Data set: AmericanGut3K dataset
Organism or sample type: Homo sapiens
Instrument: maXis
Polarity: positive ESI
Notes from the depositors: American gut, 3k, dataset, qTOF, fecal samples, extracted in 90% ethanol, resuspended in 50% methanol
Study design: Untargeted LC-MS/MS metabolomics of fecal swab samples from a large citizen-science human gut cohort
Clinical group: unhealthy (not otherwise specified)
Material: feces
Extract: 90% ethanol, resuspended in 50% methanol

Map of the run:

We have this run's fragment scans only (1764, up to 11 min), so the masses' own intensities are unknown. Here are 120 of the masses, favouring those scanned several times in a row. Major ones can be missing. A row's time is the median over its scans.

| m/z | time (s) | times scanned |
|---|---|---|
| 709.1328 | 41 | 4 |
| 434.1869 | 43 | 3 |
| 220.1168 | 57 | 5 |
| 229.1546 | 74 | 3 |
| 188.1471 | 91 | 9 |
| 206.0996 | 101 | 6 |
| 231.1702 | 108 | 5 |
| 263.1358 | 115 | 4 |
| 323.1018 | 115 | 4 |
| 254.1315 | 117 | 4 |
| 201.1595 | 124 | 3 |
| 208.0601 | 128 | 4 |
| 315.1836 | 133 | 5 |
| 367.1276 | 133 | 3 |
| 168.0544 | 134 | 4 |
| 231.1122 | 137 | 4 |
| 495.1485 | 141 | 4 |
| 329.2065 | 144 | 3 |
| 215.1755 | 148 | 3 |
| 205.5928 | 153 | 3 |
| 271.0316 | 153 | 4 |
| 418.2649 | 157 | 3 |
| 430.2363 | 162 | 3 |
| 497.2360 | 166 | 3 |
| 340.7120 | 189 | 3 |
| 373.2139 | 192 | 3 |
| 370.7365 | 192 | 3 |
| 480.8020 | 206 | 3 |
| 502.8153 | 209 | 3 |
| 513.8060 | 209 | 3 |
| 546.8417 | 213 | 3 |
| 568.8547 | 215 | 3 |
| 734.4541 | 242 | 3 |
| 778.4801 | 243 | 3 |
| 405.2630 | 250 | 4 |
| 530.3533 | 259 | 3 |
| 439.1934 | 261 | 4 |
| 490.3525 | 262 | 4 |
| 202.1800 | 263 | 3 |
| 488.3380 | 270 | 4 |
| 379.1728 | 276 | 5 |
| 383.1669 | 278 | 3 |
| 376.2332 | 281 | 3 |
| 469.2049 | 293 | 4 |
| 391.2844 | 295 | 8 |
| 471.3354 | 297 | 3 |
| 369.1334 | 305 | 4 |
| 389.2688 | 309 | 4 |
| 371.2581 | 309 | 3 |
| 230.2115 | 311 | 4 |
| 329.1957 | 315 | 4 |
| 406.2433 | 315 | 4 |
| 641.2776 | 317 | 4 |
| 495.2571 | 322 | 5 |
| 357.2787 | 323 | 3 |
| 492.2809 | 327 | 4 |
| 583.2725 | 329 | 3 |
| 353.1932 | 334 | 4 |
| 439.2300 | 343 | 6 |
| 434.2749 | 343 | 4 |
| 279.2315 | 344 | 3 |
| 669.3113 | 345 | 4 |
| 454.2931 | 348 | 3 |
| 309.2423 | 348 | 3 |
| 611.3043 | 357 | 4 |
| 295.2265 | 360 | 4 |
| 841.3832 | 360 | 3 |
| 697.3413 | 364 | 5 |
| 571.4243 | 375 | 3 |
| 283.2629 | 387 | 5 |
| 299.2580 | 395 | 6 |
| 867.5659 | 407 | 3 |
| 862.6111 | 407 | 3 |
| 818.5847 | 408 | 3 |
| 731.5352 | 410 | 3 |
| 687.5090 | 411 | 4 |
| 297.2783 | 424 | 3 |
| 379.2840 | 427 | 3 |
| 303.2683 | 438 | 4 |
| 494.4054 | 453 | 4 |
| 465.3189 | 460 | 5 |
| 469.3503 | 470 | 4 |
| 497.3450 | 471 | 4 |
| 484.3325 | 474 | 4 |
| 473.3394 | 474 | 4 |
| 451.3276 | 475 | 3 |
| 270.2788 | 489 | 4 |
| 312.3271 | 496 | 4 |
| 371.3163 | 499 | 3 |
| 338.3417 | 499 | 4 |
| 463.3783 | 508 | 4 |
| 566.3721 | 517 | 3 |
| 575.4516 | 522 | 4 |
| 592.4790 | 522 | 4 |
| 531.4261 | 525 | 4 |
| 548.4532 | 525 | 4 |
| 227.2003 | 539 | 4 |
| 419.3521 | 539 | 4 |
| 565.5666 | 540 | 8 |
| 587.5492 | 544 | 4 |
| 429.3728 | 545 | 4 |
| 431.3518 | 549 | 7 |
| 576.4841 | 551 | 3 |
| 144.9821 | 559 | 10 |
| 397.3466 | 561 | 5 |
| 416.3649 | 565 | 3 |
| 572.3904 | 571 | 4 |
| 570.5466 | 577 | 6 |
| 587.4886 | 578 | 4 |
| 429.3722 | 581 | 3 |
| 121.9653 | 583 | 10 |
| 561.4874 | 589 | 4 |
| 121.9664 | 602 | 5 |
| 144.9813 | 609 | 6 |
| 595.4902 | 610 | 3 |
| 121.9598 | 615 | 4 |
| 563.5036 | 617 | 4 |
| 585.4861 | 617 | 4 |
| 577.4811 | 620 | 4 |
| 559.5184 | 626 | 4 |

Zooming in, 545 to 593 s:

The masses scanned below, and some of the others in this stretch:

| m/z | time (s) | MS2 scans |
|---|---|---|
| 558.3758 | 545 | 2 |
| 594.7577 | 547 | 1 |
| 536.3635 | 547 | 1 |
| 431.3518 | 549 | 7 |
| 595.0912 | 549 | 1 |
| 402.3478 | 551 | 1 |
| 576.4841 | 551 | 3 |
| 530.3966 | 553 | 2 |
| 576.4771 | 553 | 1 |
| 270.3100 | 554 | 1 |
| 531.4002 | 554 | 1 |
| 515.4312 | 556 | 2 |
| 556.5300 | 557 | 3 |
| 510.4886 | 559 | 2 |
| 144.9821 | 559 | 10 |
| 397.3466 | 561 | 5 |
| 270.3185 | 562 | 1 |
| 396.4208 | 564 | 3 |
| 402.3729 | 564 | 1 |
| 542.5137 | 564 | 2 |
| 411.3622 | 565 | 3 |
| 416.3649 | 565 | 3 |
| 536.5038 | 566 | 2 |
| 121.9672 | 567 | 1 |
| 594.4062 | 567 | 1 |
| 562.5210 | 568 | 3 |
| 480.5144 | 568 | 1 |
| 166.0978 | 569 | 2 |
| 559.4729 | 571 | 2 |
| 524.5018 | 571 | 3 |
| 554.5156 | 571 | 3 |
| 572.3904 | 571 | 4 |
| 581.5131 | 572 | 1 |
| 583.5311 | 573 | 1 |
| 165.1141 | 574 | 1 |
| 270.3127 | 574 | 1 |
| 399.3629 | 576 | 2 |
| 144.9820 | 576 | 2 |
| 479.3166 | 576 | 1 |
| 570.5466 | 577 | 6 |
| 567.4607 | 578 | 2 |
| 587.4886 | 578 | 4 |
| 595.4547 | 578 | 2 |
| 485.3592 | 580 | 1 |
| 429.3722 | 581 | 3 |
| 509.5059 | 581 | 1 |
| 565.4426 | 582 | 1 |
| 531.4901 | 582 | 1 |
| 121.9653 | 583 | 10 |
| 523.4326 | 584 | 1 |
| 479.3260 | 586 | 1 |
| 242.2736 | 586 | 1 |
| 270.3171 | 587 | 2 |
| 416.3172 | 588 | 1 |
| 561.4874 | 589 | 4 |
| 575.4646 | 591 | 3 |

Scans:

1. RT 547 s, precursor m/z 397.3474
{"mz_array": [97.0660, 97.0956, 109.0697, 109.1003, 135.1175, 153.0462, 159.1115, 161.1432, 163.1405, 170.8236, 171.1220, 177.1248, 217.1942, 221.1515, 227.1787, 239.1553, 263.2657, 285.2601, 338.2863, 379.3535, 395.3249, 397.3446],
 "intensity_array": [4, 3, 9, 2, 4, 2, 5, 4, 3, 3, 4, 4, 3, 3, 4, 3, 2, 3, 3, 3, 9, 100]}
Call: Composition C28H45O+; not identified further. This scan alone may not settle the call.

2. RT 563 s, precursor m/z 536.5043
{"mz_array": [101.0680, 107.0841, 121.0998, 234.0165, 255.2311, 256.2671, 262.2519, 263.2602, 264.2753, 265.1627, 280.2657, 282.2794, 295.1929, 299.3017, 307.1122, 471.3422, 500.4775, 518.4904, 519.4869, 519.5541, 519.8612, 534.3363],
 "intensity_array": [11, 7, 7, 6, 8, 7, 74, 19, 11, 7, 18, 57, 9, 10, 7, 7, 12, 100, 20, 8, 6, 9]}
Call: Likely formula C34H65NO3 ([M+H]+, ion C34H66NO3+). Class: Sphingolipids.
Peak formulas, by exact mass: m/z 518.4904 C34H64NO2+; m/z 282.2794 C18H36NO+; m/z 262.2519 C18H32N+; m/z 255.2311 C16H31O2+

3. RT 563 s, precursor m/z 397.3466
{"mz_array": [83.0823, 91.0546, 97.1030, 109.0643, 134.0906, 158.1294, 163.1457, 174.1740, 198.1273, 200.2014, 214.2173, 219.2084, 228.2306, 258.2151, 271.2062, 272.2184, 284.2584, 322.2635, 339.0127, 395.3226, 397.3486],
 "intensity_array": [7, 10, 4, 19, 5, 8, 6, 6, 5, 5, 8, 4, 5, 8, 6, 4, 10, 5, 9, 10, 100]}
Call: Small ions: 109.0643 C7H9O+, 91.0546 C7H7+.

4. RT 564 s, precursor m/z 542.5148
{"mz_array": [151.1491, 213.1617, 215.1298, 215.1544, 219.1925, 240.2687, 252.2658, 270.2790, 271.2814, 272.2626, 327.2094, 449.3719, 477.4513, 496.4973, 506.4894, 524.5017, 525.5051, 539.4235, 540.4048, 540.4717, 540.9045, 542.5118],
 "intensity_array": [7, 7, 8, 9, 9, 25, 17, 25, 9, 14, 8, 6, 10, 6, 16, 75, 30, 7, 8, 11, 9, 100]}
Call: Probably Cer 33:0;O3, C33H67NO4, as [M+H]+.

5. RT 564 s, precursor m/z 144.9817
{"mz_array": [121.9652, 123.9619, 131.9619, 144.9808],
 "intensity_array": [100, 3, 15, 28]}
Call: Likely inorganic or metal-containing ion.

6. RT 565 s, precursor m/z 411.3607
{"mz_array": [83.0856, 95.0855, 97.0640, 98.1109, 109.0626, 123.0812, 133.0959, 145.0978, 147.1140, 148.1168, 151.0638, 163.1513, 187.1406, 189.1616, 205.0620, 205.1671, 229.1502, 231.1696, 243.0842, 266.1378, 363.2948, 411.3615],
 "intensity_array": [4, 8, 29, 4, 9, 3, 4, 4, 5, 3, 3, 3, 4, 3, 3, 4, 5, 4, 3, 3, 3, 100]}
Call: Best ion formula, uncertain: C29H47O+. This scan alone may not settle the call.

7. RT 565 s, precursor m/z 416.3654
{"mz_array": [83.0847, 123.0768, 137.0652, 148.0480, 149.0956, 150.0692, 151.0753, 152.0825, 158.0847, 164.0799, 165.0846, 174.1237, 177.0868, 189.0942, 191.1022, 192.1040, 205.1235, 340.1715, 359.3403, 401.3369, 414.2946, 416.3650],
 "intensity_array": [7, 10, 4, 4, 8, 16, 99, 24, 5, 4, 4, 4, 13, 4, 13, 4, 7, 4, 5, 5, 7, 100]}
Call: Small ions: 151.0753 C9H11O2+, 149.0956 C10H13O+, 83.0847 C6H11+. Candidate ion formulas, none certain: C24H51NO2P+, score 0.08.

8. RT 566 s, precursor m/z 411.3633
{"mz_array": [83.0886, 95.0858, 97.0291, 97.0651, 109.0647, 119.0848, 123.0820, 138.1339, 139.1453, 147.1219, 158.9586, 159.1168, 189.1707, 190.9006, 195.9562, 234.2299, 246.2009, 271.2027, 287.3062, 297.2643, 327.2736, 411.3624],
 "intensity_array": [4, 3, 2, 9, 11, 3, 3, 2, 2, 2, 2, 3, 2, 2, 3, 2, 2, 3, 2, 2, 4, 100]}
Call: Best ion formula, uncertain: C29H47O+. This scan alone may not settle the call.

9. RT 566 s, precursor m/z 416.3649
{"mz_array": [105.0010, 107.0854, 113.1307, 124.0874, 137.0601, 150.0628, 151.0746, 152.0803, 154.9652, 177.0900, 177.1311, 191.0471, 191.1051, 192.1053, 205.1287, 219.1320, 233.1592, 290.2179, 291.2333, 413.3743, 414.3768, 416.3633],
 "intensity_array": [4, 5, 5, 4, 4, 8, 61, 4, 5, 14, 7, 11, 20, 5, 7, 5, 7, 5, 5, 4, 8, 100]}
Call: Small ions: 137.0601 C8H9O2+, 107.0854 C8H11+.

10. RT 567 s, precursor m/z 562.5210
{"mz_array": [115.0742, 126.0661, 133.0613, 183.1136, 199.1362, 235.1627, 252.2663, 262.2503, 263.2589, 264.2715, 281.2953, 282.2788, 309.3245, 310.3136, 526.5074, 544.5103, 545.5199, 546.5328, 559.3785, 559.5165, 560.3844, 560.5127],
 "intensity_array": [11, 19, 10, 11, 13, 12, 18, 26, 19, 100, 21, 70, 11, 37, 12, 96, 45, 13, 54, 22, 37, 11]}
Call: Best ion formula, uncertain: C36H68NO3+.

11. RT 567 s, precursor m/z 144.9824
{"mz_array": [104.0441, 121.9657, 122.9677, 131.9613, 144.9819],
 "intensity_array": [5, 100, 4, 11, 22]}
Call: Likely inorganic or metal-containing ion.

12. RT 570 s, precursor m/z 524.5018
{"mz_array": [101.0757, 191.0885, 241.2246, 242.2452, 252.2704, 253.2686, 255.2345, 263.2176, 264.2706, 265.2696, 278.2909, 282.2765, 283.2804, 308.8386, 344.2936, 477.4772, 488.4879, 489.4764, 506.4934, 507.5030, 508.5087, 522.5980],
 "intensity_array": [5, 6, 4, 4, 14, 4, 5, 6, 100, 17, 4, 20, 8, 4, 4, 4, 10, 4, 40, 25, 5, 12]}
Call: Composition C33H66NO3+; not identified further. This scan alone may not settle the call.

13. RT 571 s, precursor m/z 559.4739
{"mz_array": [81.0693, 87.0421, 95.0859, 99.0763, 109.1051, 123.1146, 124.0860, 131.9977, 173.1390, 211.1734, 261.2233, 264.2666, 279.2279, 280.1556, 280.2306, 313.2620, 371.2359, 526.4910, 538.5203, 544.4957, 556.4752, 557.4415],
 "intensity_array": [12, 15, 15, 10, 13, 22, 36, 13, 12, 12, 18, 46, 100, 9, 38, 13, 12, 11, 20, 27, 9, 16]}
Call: Best ion formula, uncertain: C36H63O4+. This scan alone may not settle the call. Some main peaks are unassigned, so the spectrum may be mixed.

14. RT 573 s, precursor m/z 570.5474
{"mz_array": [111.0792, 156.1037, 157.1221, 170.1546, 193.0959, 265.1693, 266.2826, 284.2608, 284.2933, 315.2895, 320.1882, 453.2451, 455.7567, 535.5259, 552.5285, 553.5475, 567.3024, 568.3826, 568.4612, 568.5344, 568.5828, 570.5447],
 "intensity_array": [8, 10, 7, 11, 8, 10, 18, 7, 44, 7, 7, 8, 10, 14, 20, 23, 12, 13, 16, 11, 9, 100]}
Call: Composition C35H72NO4+; not identified further. This scan alone may not settle the call.

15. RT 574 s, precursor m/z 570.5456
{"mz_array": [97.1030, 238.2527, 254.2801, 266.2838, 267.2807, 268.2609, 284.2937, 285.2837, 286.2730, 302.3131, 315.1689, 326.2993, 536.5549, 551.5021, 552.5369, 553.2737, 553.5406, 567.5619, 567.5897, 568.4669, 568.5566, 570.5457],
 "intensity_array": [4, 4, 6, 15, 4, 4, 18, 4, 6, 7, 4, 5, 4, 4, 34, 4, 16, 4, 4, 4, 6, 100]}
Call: Composition C35H72NO4+; not identified further.

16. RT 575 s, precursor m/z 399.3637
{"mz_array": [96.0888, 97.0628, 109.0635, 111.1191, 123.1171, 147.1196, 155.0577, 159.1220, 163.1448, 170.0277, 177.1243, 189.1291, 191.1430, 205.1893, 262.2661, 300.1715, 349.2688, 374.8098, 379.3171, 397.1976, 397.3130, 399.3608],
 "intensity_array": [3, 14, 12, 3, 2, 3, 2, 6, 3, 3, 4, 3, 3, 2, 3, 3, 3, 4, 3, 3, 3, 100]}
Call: Composition C28H47O+; not identified further. This scan alone may not settle the call.

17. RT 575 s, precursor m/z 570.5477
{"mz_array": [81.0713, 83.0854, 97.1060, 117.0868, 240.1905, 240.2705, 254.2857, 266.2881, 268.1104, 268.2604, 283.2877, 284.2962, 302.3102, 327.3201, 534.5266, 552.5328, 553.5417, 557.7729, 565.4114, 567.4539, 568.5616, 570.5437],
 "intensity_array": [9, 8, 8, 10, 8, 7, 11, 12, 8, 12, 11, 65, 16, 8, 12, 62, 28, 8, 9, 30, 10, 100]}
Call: Best ion formula, uncertain: C35H72NO4+.

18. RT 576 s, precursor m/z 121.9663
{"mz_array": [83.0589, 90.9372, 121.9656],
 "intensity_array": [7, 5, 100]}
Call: Likely inorganic or metal-containing ion. This scan alone may not settle the call.

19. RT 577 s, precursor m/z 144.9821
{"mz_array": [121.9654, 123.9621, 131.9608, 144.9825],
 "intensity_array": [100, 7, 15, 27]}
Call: Likely inorganic or metal-containing ion.

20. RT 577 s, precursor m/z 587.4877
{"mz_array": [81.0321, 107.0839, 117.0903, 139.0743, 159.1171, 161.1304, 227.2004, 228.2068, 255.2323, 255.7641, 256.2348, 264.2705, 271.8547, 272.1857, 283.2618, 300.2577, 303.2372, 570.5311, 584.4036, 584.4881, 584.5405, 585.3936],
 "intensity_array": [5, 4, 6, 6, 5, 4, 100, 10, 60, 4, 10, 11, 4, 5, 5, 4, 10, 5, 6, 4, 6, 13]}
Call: Best ion formula, uncertain: C34H67O7+.
Peak formulas, by exact mass: m/z 283.2618 C18H35O2+; m/z 255.2323 C16H31O2+; m/z 227.2004 C14H27O2+; m/z 159.1171 C12H15+; m/z 139.0743 C8H11O2+; m/z 117.0903 C6H13O2+

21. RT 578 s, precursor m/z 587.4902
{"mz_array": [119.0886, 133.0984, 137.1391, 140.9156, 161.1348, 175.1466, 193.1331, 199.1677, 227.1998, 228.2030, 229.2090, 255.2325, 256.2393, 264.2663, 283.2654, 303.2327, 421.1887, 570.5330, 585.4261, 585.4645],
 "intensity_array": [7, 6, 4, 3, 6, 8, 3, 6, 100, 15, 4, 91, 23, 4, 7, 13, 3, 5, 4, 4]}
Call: Best ion formula, uncertain: C34H67O7+. This scan alone may not settle the call.
Peak formulas, by exact mass: m/z 227.1998 C14H27O2+

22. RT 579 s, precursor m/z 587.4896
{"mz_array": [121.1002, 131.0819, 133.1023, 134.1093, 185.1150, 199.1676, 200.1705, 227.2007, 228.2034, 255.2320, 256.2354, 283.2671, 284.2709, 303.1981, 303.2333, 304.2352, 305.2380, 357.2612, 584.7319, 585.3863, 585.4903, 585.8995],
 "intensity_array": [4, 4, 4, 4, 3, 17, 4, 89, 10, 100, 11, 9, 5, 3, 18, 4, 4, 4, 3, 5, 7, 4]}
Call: Best ion formula, uncertain: C34H67O7+. This scan alone may not settle the call.
Peak formulas, by exact mass: m/z 255.2320 C16H31O2+; m/z 227.2007 C14H27O2+

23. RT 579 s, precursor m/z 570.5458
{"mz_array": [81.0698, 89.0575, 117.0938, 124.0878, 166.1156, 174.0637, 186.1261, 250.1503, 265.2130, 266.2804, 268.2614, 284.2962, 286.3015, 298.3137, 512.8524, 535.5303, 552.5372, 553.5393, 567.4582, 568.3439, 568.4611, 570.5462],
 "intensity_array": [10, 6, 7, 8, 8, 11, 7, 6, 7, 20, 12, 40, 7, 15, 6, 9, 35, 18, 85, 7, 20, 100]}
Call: Best ion formula, uncertain: C35H72NO4+.

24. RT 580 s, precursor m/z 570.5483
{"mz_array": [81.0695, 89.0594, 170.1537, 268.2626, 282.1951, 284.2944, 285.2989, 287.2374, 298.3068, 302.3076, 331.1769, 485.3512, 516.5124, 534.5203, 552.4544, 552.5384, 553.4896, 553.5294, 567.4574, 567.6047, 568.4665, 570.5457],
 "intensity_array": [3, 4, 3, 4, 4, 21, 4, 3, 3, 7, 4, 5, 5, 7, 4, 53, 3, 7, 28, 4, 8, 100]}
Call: Composition C35H72NO4+; not identified further. This scan alone may not settle the call.

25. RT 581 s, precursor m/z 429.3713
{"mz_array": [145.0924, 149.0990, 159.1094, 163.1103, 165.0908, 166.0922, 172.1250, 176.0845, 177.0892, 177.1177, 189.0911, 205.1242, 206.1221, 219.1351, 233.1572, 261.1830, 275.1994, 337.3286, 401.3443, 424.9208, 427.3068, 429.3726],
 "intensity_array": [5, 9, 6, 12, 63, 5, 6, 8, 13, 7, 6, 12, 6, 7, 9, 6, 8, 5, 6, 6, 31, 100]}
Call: Best ion formula, uncertain: C29H49O2+.

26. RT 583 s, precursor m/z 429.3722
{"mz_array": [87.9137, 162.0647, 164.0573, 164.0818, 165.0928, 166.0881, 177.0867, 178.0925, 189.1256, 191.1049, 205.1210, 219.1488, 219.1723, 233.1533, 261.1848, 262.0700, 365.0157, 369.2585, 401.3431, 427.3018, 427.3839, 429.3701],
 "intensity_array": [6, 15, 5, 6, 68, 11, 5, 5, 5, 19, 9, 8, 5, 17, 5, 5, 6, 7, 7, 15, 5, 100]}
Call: Composition C29H49O2+; not identified further.

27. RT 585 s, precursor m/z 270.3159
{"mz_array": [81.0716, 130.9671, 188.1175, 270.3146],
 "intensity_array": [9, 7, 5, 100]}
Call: Best ion formula, uncertain: C18H40N+.

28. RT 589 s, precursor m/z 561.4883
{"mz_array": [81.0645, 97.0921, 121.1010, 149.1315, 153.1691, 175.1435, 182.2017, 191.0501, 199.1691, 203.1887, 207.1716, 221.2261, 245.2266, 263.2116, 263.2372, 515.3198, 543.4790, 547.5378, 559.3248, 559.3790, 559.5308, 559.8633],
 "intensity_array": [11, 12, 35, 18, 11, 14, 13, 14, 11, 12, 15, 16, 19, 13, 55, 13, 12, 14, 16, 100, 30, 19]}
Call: Best ion formula, uncertain: C36H65O4+.

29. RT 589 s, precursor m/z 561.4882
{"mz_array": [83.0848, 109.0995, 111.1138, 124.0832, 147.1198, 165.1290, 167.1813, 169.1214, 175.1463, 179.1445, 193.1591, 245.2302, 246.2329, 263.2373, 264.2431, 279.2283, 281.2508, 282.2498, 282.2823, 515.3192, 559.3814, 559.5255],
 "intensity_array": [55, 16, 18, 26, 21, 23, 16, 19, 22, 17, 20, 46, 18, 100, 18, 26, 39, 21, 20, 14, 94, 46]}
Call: Composition C36H65O4+; not identified further.

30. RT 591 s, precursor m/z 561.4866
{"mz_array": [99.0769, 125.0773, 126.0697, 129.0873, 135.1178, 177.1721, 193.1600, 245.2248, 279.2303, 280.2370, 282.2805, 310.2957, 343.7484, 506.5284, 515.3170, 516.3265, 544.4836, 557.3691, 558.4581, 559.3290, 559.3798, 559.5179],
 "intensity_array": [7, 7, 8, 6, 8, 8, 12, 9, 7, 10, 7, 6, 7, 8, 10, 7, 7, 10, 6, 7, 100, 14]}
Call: Composition C36H65O4+; not identified further. This scan alone may not settle the call. Some main peaks are unassigned, so the spectrum may be mixed.

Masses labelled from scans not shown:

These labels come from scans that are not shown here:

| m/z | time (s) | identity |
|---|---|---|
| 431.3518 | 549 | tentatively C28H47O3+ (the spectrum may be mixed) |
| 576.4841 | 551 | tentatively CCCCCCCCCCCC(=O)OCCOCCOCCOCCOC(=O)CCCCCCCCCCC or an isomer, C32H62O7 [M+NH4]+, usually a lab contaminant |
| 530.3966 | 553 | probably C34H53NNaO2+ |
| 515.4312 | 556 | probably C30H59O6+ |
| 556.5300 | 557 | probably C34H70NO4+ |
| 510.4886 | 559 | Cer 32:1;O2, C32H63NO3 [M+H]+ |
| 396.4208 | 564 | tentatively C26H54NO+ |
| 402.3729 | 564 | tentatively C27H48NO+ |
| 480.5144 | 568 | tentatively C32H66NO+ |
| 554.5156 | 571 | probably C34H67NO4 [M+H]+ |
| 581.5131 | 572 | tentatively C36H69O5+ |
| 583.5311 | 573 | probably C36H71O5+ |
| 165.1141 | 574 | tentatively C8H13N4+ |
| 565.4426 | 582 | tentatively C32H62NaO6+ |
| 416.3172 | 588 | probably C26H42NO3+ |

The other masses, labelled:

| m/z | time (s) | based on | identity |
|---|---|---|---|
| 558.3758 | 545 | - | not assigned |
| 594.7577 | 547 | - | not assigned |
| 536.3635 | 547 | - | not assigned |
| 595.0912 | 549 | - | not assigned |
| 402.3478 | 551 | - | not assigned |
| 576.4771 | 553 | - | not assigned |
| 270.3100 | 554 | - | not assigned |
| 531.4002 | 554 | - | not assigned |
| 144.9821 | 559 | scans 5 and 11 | probably an inorganic or metal-containing ion |
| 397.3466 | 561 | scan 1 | probably C28H45O+ |
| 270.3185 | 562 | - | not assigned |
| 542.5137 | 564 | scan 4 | likely Cer 33:0;O3, C33H67NO4 [M+H]+ |
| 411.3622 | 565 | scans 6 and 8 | tentatively C29H47O+ |
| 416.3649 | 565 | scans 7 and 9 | not assigned |
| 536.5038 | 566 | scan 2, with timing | probably [M+H-H2O]+ of the molecule that gives 554.5156 (C34H67NO4) |
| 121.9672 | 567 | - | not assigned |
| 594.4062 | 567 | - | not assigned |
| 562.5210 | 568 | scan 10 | tentatively C36H68NO3+ |
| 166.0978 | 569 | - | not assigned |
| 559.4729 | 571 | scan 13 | tentatively C36H63O4+ (the spectrum may be mixed) |
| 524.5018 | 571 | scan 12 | probably C33H66NO3+ |
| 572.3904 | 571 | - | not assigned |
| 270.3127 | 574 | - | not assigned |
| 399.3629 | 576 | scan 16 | probably C28H47O+ |
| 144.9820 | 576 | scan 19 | probably an inorganic or metal-containing ion |
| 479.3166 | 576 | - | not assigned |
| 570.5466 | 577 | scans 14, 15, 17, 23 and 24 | probably C35H72NO4+ |
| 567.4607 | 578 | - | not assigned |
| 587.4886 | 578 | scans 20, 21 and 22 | tentatively C34H67O7+ |
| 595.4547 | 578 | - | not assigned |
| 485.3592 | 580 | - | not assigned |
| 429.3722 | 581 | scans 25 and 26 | tentatively C29H49O2+ |
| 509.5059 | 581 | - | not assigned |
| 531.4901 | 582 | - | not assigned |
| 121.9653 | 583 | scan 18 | probably an inorganic or metal-containing ion |
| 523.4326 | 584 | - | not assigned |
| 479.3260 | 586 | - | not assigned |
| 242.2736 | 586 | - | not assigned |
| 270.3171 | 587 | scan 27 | tentatively C18H40N+ |
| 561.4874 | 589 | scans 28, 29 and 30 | tentatively C36H65O4+ |
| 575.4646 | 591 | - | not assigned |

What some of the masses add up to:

- At 571 s, 2 masses probably come from one molecule, C34H67NO4: 554.5156 [M+H]+ and 536.5038 [M+H-H2O]+.